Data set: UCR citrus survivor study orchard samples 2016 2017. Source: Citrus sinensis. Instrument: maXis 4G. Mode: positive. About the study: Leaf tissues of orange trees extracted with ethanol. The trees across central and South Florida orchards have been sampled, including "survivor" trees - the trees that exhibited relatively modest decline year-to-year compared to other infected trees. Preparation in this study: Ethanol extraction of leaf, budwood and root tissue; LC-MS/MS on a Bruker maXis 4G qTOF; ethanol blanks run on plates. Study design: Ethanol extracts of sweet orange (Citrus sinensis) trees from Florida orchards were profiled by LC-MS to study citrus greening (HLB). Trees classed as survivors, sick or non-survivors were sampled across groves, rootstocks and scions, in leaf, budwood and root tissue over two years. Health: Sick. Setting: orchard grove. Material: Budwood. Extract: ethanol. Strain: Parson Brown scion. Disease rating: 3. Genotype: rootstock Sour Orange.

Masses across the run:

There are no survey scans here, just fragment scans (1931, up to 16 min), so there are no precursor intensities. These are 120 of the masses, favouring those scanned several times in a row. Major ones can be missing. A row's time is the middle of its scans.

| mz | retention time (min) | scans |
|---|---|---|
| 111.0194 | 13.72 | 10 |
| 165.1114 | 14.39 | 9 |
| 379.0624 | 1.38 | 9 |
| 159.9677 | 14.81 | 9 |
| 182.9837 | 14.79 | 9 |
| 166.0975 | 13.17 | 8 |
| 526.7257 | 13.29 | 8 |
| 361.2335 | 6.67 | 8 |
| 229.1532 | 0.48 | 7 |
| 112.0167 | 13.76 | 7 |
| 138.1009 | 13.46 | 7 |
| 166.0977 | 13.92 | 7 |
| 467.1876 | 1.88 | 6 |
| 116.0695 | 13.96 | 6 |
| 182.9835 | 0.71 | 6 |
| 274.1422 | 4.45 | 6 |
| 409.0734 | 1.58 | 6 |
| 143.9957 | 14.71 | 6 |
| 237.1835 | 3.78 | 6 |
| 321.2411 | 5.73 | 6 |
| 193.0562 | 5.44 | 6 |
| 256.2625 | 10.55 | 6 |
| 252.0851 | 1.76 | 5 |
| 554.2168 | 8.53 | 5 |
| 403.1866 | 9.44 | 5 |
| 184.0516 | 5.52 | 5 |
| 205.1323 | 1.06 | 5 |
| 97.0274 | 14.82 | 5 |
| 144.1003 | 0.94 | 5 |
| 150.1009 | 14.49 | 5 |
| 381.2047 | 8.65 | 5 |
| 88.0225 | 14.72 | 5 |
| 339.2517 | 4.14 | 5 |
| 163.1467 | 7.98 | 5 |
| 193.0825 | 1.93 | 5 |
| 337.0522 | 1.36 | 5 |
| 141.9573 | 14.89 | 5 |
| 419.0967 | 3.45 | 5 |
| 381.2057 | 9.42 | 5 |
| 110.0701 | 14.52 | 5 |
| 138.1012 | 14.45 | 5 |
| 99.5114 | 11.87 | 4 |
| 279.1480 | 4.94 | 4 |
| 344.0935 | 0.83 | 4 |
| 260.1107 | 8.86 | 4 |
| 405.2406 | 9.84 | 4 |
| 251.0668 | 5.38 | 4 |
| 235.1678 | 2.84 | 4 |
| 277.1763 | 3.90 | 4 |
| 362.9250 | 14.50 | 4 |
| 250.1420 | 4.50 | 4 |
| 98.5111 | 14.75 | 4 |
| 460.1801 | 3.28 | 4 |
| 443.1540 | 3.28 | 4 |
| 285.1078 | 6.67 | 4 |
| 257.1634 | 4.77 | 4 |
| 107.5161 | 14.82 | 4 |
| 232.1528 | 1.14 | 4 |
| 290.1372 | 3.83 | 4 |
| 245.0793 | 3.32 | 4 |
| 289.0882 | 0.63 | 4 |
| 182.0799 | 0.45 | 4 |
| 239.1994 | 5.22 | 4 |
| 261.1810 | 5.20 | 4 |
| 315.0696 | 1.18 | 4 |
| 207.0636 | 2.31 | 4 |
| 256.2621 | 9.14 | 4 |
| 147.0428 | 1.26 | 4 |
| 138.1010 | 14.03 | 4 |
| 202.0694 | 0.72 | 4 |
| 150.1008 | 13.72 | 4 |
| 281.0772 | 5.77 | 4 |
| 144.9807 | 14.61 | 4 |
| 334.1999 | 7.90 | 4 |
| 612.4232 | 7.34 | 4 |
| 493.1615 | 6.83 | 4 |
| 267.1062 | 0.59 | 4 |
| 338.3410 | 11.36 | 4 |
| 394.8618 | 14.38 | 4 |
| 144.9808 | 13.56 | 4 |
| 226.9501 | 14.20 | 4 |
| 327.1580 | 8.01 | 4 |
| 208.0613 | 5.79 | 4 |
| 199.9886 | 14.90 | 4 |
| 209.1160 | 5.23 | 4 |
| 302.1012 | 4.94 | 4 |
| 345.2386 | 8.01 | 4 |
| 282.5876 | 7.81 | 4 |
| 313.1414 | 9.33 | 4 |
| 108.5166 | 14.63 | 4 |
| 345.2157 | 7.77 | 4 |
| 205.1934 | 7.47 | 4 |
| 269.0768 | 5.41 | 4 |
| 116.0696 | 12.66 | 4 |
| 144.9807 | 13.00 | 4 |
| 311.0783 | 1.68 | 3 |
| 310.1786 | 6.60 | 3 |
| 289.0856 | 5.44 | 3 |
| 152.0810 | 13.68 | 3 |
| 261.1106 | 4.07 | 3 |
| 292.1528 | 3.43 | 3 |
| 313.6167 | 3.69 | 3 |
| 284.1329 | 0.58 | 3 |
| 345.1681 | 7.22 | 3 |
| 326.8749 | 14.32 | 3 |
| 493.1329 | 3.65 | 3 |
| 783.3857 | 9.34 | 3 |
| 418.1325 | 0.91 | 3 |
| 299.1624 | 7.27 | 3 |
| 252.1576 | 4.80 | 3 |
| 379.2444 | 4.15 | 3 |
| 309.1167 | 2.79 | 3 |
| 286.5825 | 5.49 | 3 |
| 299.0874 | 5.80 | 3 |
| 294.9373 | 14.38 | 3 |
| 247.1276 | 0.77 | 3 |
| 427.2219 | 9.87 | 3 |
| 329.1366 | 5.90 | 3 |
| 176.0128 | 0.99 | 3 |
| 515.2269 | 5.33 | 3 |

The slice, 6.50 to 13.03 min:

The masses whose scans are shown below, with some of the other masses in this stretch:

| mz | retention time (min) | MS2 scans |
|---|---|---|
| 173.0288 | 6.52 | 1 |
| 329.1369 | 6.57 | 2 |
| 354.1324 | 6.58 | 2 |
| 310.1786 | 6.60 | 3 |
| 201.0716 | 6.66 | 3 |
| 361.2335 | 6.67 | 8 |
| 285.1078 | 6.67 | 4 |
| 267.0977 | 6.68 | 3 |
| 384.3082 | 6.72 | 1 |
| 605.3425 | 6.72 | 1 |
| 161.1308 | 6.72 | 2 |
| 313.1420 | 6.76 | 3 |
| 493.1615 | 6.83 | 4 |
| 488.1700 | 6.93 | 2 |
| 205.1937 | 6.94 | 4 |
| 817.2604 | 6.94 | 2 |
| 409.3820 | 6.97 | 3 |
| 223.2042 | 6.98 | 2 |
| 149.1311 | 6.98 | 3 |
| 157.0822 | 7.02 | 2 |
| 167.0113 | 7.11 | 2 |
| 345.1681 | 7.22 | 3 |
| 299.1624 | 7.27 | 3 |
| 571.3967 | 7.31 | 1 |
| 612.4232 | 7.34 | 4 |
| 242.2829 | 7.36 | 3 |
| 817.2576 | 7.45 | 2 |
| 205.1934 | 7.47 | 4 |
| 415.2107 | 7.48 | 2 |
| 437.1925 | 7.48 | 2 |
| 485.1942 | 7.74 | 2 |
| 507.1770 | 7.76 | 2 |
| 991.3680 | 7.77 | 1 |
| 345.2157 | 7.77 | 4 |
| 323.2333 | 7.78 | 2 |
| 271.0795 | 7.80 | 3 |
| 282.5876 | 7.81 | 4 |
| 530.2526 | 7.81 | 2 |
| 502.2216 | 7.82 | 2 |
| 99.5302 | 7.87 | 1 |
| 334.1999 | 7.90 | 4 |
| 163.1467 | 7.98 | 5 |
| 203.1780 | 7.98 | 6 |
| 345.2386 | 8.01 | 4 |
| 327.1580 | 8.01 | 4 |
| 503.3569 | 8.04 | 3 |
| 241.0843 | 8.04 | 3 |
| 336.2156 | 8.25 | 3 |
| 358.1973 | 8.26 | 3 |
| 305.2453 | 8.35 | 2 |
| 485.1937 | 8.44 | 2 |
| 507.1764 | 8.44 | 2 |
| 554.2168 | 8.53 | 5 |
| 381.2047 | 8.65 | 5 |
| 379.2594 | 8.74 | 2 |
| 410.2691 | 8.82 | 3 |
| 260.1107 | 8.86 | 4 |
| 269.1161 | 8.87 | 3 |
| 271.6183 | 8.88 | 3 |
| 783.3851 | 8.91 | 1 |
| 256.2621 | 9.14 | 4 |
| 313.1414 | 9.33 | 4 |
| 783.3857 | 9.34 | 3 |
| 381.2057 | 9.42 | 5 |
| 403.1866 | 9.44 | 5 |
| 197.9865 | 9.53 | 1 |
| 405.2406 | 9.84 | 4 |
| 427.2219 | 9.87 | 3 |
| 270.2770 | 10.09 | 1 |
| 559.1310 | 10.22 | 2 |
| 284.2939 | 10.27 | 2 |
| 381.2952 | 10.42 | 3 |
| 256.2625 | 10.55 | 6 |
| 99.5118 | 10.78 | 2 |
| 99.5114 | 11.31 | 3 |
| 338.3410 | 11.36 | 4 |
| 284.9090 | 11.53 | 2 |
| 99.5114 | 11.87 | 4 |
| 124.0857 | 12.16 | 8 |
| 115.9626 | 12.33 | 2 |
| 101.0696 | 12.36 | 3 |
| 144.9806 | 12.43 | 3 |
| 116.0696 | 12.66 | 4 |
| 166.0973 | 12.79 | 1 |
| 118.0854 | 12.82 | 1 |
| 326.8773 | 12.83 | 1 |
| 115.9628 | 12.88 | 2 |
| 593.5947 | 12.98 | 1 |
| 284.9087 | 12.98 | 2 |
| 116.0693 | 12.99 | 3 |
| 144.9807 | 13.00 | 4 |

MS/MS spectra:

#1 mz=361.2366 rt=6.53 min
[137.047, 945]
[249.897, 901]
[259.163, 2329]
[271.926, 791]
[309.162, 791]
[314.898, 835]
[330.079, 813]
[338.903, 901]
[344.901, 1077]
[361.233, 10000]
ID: Tentative composition C22H33O4+. A better scan would help confirm this.

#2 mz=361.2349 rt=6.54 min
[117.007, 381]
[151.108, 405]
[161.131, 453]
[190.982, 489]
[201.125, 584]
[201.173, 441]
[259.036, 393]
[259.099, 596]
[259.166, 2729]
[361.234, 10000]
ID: Ion formula C22H33O4+; adduct and structure open.

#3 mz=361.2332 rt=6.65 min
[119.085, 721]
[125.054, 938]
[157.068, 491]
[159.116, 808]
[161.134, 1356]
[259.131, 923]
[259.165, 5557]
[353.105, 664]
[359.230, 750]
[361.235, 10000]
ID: By mass alone: 119.085 C9H11+. No formula scored well. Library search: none.

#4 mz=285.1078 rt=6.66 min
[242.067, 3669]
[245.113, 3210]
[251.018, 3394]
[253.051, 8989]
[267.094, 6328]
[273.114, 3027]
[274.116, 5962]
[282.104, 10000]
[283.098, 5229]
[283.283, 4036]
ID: Tentative composition C15H18NaO4+. A better scan would help confirm this. Much of the strong signal is not assigned to this ion.

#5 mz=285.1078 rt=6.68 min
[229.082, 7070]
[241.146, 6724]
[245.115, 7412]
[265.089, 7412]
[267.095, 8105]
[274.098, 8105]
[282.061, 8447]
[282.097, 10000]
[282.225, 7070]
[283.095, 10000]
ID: Tentative composition C15H18NaO4+. A better scan would help confirm this. Much of the strong signal is not assigned to this ion.

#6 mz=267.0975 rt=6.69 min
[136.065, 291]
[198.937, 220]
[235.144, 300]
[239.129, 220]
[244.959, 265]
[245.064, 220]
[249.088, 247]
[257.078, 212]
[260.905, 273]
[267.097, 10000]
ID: Ion formula C15H16NaO3+; adduct and structure open. Another ion of the same compound would help confirm this.

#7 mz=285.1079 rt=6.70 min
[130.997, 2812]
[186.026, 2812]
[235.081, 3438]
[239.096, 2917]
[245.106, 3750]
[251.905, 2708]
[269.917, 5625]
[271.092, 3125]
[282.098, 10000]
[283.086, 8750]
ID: Tentative composition C15H18NaO4+. A better scan would help confirm this. Much of the strong signal is not assigned to this ion.

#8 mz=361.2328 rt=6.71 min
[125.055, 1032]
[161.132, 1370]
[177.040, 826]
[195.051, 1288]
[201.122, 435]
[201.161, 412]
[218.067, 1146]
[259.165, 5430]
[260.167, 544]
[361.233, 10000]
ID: C20H34NaO4+; most likely C20H34O4 as [M+Na]+. No structure assigned. (p = 0.88).
Peak assignments: 161.132 C12H17+; 201.161 C15H21+; 259.165 C15H24NaO2+; 361.233 C20H34NaO4+ precursor

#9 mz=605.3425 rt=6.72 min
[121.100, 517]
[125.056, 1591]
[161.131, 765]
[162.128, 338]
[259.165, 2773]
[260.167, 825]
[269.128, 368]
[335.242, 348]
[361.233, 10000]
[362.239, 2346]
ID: By mass alone: 161.131 C12H17+, 121.100 C9H13+. No formula scored well. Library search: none.

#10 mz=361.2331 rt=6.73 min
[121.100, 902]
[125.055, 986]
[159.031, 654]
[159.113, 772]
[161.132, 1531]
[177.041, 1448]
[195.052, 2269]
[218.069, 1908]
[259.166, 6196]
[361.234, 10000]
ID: C20H34NaO4+; most likely C20H34O4 as [M+Na]+. No structure assigned. (p = 0.88).
Peak assignments: 121.100 C9H13+; 161.132 C12H17+; 259.166 C17H23O2+; 361.234 C20H34NaO4+ precursor

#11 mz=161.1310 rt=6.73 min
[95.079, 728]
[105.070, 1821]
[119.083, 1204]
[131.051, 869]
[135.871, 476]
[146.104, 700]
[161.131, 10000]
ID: Ion formula C12H17+; adduct and structure open. A better scan would help confirm this.

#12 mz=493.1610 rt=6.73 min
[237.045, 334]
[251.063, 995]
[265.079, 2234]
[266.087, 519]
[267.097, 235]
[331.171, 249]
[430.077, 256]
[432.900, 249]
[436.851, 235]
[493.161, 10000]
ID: No formula scored well. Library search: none.

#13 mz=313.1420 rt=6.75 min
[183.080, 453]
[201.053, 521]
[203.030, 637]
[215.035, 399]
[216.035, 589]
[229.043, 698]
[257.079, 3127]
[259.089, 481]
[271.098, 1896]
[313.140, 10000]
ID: C19H21O4+; most likely C19H20O4 as [M+H]+. No structure assigned.

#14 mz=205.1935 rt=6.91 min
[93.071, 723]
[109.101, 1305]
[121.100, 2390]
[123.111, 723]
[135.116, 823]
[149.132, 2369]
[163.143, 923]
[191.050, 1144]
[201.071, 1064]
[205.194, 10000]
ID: Ion formula C15H25+; adduct and structure open.

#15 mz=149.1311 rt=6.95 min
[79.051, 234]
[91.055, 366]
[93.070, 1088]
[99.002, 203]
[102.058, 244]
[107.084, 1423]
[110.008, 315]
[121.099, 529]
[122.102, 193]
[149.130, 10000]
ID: Ion formula C11H17+; adduct and structure open. A better scan would help confirm this.

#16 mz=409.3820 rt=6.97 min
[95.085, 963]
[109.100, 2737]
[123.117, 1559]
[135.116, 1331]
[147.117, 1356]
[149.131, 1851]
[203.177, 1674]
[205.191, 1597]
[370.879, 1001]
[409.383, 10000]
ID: By mass alone: 149.131 C11H17+, 109.100 C8H13+. No formula scored well. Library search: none.

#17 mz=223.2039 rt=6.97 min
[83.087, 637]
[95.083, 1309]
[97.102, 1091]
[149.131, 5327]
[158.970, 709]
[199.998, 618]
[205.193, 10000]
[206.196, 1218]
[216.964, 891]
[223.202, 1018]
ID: C15H27O+; most likely C15H26O as [M+H]+. No structure assigned. (p = 0.96).
Peak assignments: 149.131 C11H17+ loss of C4H10O; 205.193 C15H25+ loss of H2O; 223.202 C15H27O+ precursor
Possible structures for C15H26O [M+H]+ (probability): Patchoulol, CC1CCC2(O)C(C)(C)C3CCC2(C)C1C3 0.46; CC1=CCC(C)(C)CC2C(C)CCC2(O)C1 0.05; 2,2,4,9-tetramethyltricyclo[5.4.0.04,8]undecan-8-ol, CC1CCC2C3CCC(C)(CC2(C)C)C13O 0.04; something else 0.45

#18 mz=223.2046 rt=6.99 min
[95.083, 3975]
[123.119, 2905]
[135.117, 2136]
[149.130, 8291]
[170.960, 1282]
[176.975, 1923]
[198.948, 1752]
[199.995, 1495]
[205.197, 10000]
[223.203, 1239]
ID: C15H27O+; most likely C15H26O as [M+H]+. No structure assigned. Much of the strong signal is not assigned to this ion.

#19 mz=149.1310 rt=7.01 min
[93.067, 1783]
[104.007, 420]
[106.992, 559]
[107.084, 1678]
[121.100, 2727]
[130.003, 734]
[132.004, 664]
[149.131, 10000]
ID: Ion formula C11H17+; adduct and structure open. A better scan would help confirm this. (p = 0.91).
Peak assignments: 107.084 C8H11+ loss of C3H6; 121.100 C9H13+ loss of C2H4; 149.131 C11H17+ precursor

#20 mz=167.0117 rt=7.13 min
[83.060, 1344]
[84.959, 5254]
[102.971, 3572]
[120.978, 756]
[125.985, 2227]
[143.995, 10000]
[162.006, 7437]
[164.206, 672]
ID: Reads as calcium adduct ion (CaC5H7N2O2+). (p = 0.86)

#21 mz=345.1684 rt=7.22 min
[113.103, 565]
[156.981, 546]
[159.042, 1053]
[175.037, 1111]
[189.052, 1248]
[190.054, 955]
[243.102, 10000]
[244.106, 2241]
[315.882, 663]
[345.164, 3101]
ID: Tentative composition C20H25O5+.

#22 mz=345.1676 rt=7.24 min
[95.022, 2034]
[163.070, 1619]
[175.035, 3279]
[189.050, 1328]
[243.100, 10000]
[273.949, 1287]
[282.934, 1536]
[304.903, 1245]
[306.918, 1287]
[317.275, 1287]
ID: Ion formula C20H25O5+; adduct and structure open. Much of the strong signal is not assigned to this ion.

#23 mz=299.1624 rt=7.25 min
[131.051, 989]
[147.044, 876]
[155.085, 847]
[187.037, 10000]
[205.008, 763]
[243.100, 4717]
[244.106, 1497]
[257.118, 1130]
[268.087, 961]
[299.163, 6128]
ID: C19H23O3+; most likely C19H22O3 as [M+H]+. No structure assigned. (p = 0.88).
Peak assignments: 147.044 C9H7O2+; 155.085 C12H11+; 187.037 C11H7O3+; 243.100 C15H15O3+ loss of C4H8; 244.106 C15H16O3+•; 299.163 C19H23O3+ precursor
Possible structures for C19H22O3 [M+H]+ (probability): 7-hydroxy-6,8-bis(3-methylbut-2-enyl)chromen-2-one, CC(C)=CCc1cc2ccc(=O)oc2c(CC=C(C)C)c1O 0.18; Balsamiferone, CC(C)=CCc1cc2cc(CC=C(C)C)c(=O)oc2cc1O 0.07; CC(C)=CCc1cc(CC=C(C)C)c2occc(=O)c2c1O (in silico) 0.03; something else 0.72

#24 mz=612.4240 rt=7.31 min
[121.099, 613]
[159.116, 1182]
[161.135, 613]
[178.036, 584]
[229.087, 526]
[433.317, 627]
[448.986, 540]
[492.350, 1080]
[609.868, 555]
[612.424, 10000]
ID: Tentative composition C37H58NO6+. A better scan would help confirm this.

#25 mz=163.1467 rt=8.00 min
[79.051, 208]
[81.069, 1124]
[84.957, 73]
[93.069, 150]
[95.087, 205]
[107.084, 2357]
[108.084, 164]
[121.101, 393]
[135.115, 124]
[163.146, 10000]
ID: Ion formula C12H19+; adduct and structure open. (p = 1.00).
Peak assignments: 81.069 C6H9+ loss of C6H10; 93.069 C7H9+ loss of C5H10; 107.084 C8H11+ loss of C4H8; 135.115 C10H15+ loss of C2H4; 163.146 C12H19+ precursor

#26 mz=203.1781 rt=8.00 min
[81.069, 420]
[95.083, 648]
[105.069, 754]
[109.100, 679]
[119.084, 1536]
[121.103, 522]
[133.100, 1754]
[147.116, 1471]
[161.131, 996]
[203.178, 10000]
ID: Ion formula C15H23+; adduct and structure open. (p = 1.00).
Peak assignments: 81.069 C6H9+; 105.069 C8H9+ loss of C7H14; 109.100 C8H13+ loss of C7H10; 119.084 C9H11+ loss of C6H12; 133.100 C10H13+ loss of C5H10; 147.116 C11H15+ loss of C4H8; 161.131 C12H17+ loss of C3H6; 203.178 C15H23+ precursor

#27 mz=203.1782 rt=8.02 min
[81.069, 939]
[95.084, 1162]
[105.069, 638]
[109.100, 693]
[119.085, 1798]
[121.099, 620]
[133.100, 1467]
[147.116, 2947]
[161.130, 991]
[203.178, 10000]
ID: Ion formula C15H23+; adduct and structure open. (p = 1.00).
Peak assignments: 81.069 C6H9+; 95.084 C7H11+; 105.069 C8H9+ loss of C7H14; 109.100 C8H13+ loss of C7H10; 119.085 C9H11+ loss of C6H12; 121.099 C9H13+ loss of C6H10; 133.100 C10H13+ loss of C5H10; 147.116 C11H15+ loss of C4H8; 161.130 C12H17+ loss of C3H6; 203.178 C15H23+ precursor

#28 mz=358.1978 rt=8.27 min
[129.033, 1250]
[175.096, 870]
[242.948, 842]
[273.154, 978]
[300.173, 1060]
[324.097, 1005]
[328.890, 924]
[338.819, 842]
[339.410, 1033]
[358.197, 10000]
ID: Ion formula C19H29NNaO4+; adduct and structure open. Another ion of the same compound would help confirm this.

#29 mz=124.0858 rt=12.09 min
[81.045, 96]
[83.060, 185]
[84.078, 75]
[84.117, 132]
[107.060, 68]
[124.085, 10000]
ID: Ion formula C6H10N3+; adduct and structure open. (p = 0.99).
Peak assignments: 81.045 C4H5N2+ loss of C2H5N; 83.060 C4H7N2+ loss of C2H3N; 107.060 C6H7N2+ loss of NH3; 124.085 C6H10N3+ precursor

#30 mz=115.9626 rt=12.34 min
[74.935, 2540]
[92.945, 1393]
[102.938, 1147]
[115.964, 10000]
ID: Reads as inorganic or metal-containing ion. A better scan would help confirm this. (p = 0.76)

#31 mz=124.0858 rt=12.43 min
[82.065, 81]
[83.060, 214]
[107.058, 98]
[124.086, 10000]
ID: Ion formula C6H10N3+; adduct and structure open. (p = 1.00).
Peak assignments: 82.065 C5H8N+ loss of CH2N2; 83.060 C4H7N2+ loss of C2H3N; 124.086 C6H10N3+ precursor

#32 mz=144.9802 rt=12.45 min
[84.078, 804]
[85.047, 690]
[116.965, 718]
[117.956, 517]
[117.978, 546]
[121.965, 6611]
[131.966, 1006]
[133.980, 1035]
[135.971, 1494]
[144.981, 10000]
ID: Reads as inorganic or metal-containing ion. (p = 0.80)

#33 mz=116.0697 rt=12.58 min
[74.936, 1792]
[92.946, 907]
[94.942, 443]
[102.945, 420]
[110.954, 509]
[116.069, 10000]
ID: Ion formula C5H10NO2+; adduct and structure open.

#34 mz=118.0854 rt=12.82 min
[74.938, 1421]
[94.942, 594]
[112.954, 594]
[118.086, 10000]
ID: Ion formula C5H12NO2+; adduct and structure open. A better scan would help confirm this.

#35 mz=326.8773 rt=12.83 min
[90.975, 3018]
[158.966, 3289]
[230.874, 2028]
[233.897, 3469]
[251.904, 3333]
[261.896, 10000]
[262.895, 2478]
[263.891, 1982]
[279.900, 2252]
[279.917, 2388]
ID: Reads as inorganic or metal-containing ion. (p = 0.65)

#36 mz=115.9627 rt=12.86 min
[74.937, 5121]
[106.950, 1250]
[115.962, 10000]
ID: Reads as inorganic or metal-containing ion. A better scan would help confirm this. (p = 0.77)

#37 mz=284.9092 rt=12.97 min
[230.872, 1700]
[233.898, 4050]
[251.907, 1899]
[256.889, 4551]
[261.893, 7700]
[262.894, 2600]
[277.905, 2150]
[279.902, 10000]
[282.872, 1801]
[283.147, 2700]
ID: Reads as inorganic or metal-containing ion. (p = 0.65)

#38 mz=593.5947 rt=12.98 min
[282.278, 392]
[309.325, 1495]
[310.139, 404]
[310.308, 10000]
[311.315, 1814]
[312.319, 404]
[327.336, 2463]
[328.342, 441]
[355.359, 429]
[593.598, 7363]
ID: Ranked ion formulas (unconfirmed): C38H77N2O2+ 0.18. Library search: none.

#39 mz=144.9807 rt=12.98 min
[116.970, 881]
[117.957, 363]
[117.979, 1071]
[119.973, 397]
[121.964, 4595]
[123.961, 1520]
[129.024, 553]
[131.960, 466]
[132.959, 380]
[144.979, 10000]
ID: Reads as inorganic or metal-containing ion. (p = 0.80)

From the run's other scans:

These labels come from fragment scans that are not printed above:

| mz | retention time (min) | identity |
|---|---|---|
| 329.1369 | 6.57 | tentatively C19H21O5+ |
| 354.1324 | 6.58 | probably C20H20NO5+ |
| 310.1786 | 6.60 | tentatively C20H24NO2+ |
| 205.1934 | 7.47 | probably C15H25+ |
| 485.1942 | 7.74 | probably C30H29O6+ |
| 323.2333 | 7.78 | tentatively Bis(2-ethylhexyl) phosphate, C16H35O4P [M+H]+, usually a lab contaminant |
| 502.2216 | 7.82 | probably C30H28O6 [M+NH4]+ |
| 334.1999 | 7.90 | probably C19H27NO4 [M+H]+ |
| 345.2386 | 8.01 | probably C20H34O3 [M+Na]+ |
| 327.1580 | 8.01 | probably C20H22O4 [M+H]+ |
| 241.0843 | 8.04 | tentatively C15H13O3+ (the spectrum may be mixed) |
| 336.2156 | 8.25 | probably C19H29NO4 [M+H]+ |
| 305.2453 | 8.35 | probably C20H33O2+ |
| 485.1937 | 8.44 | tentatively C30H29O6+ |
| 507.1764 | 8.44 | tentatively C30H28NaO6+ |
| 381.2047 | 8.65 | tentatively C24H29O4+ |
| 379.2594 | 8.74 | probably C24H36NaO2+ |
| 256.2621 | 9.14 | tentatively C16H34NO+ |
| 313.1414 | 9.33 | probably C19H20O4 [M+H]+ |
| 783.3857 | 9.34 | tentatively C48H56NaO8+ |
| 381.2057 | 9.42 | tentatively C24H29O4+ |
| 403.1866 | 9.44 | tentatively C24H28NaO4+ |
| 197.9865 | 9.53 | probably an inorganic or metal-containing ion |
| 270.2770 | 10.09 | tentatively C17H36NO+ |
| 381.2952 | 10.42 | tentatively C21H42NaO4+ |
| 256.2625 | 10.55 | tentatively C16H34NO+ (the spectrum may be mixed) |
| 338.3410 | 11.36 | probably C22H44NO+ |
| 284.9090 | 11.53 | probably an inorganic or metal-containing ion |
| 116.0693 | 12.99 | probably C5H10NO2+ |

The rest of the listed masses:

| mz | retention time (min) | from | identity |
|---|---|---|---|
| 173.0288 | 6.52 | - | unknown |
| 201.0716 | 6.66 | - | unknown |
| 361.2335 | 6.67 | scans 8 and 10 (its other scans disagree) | probably C20H34O4 [M+Na]+ |
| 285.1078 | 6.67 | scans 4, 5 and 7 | tentatively C15H18NaO4+ (the spectrum may be mixed) |
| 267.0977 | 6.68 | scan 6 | probably C15H16NaO3+ |
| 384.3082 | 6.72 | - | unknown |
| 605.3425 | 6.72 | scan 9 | unknown |
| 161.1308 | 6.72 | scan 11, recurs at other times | probably C12H17+ (perhaps background, or a peak's tail) |
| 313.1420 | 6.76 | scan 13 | probably C19H20O4 [M+H]+ |
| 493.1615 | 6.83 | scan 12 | unknown |
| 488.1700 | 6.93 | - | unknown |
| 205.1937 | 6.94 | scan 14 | probably C15H25+ |
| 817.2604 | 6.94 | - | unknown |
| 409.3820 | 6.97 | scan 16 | unknown |
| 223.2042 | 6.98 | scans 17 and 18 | probably C15H26O [M+H]+ |
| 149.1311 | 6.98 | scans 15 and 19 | probably C11H17+ |
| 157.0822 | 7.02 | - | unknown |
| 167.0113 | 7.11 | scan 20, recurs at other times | probably a calcium adduct ion (perhaps background, or a peak's tail) |
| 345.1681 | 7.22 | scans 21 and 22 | tentatively C20H25O5+ |
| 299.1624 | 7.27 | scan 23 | probably C19H22O3 [M+H]+ |
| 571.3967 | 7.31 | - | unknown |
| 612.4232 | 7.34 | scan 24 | tentatively C37H58NO6+ |
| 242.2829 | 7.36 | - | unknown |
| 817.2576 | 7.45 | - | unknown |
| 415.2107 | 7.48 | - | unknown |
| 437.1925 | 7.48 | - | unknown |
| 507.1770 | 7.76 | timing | probably [M+Na]+ of the molecule that gives 502.2216 (C30H28O6) |
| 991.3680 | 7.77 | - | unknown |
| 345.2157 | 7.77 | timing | probably [M+Na]+ of the molecule that gives 323.2333 (tentatively Bis(2-ethylhexyl) phosphate), usually a lab contaminant |
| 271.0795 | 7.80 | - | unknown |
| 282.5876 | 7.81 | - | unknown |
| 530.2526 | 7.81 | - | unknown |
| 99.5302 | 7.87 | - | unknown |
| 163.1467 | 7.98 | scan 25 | C12H19+ |
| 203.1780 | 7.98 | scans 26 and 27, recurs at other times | C15H23+ (perhaps background, or a peak's tail) |
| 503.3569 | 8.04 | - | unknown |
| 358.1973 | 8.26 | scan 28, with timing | probably [M+Na]+ of the molecule that gives 336.2156 (C19H29NO4) |
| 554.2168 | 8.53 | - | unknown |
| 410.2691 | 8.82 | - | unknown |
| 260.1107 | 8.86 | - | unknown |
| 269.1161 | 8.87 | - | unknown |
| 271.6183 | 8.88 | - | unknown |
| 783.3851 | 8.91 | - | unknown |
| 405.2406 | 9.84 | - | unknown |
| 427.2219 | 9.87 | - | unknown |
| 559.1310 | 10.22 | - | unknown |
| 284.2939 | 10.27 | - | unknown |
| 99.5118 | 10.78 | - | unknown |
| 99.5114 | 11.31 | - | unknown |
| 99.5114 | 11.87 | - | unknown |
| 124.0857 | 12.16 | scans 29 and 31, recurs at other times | C6H10N3+ (perhaps background, or a peak's tail) |
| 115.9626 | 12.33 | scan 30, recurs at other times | probably an inorganic or metal-containing ion (perhaps background, or a peak's tail) |
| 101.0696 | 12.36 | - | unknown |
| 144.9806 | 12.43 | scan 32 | probably an inorganic or metal-containing ion |
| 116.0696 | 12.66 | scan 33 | probably C5H10NO2+ |
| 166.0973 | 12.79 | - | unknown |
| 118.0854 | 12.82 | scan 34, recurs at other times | probably C5H12NO2+ (perhaps background, or a peak's tail) |
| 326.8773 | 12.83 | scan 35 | probably an inorganic or metal-containing ion |
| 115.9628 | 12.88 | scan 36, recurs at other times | probably an inorganic or metal-containing ion (perhaps background, or a peak's tail) |
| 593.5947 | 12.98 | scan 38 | unknown |
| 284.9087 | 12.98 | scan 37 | probably an inorganic or metal-containing ion |
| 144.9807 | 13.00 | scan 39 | probably an inorganic or metal-containing ion |

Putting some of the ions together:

- At 7.78 min, 2 masses probably come from one molecule, tentatively Bis(2-ethylhexyl) phosphate (C16H35O4P), usually a lab contaminant: 323.2333 [M+H]+ and 345.2157 [M+Na]+.
- At 7.82 min, 2 masses probably come from one molecule, C30H28O6: 502.2216 [M+NH4]+ and 507.1770 [M+Na]+.
- At 8.25 min, 2 masses probably come from one molecule, C19H29NO4: 336.2156 [M+H]+ and 358.1973 [M+Na]+.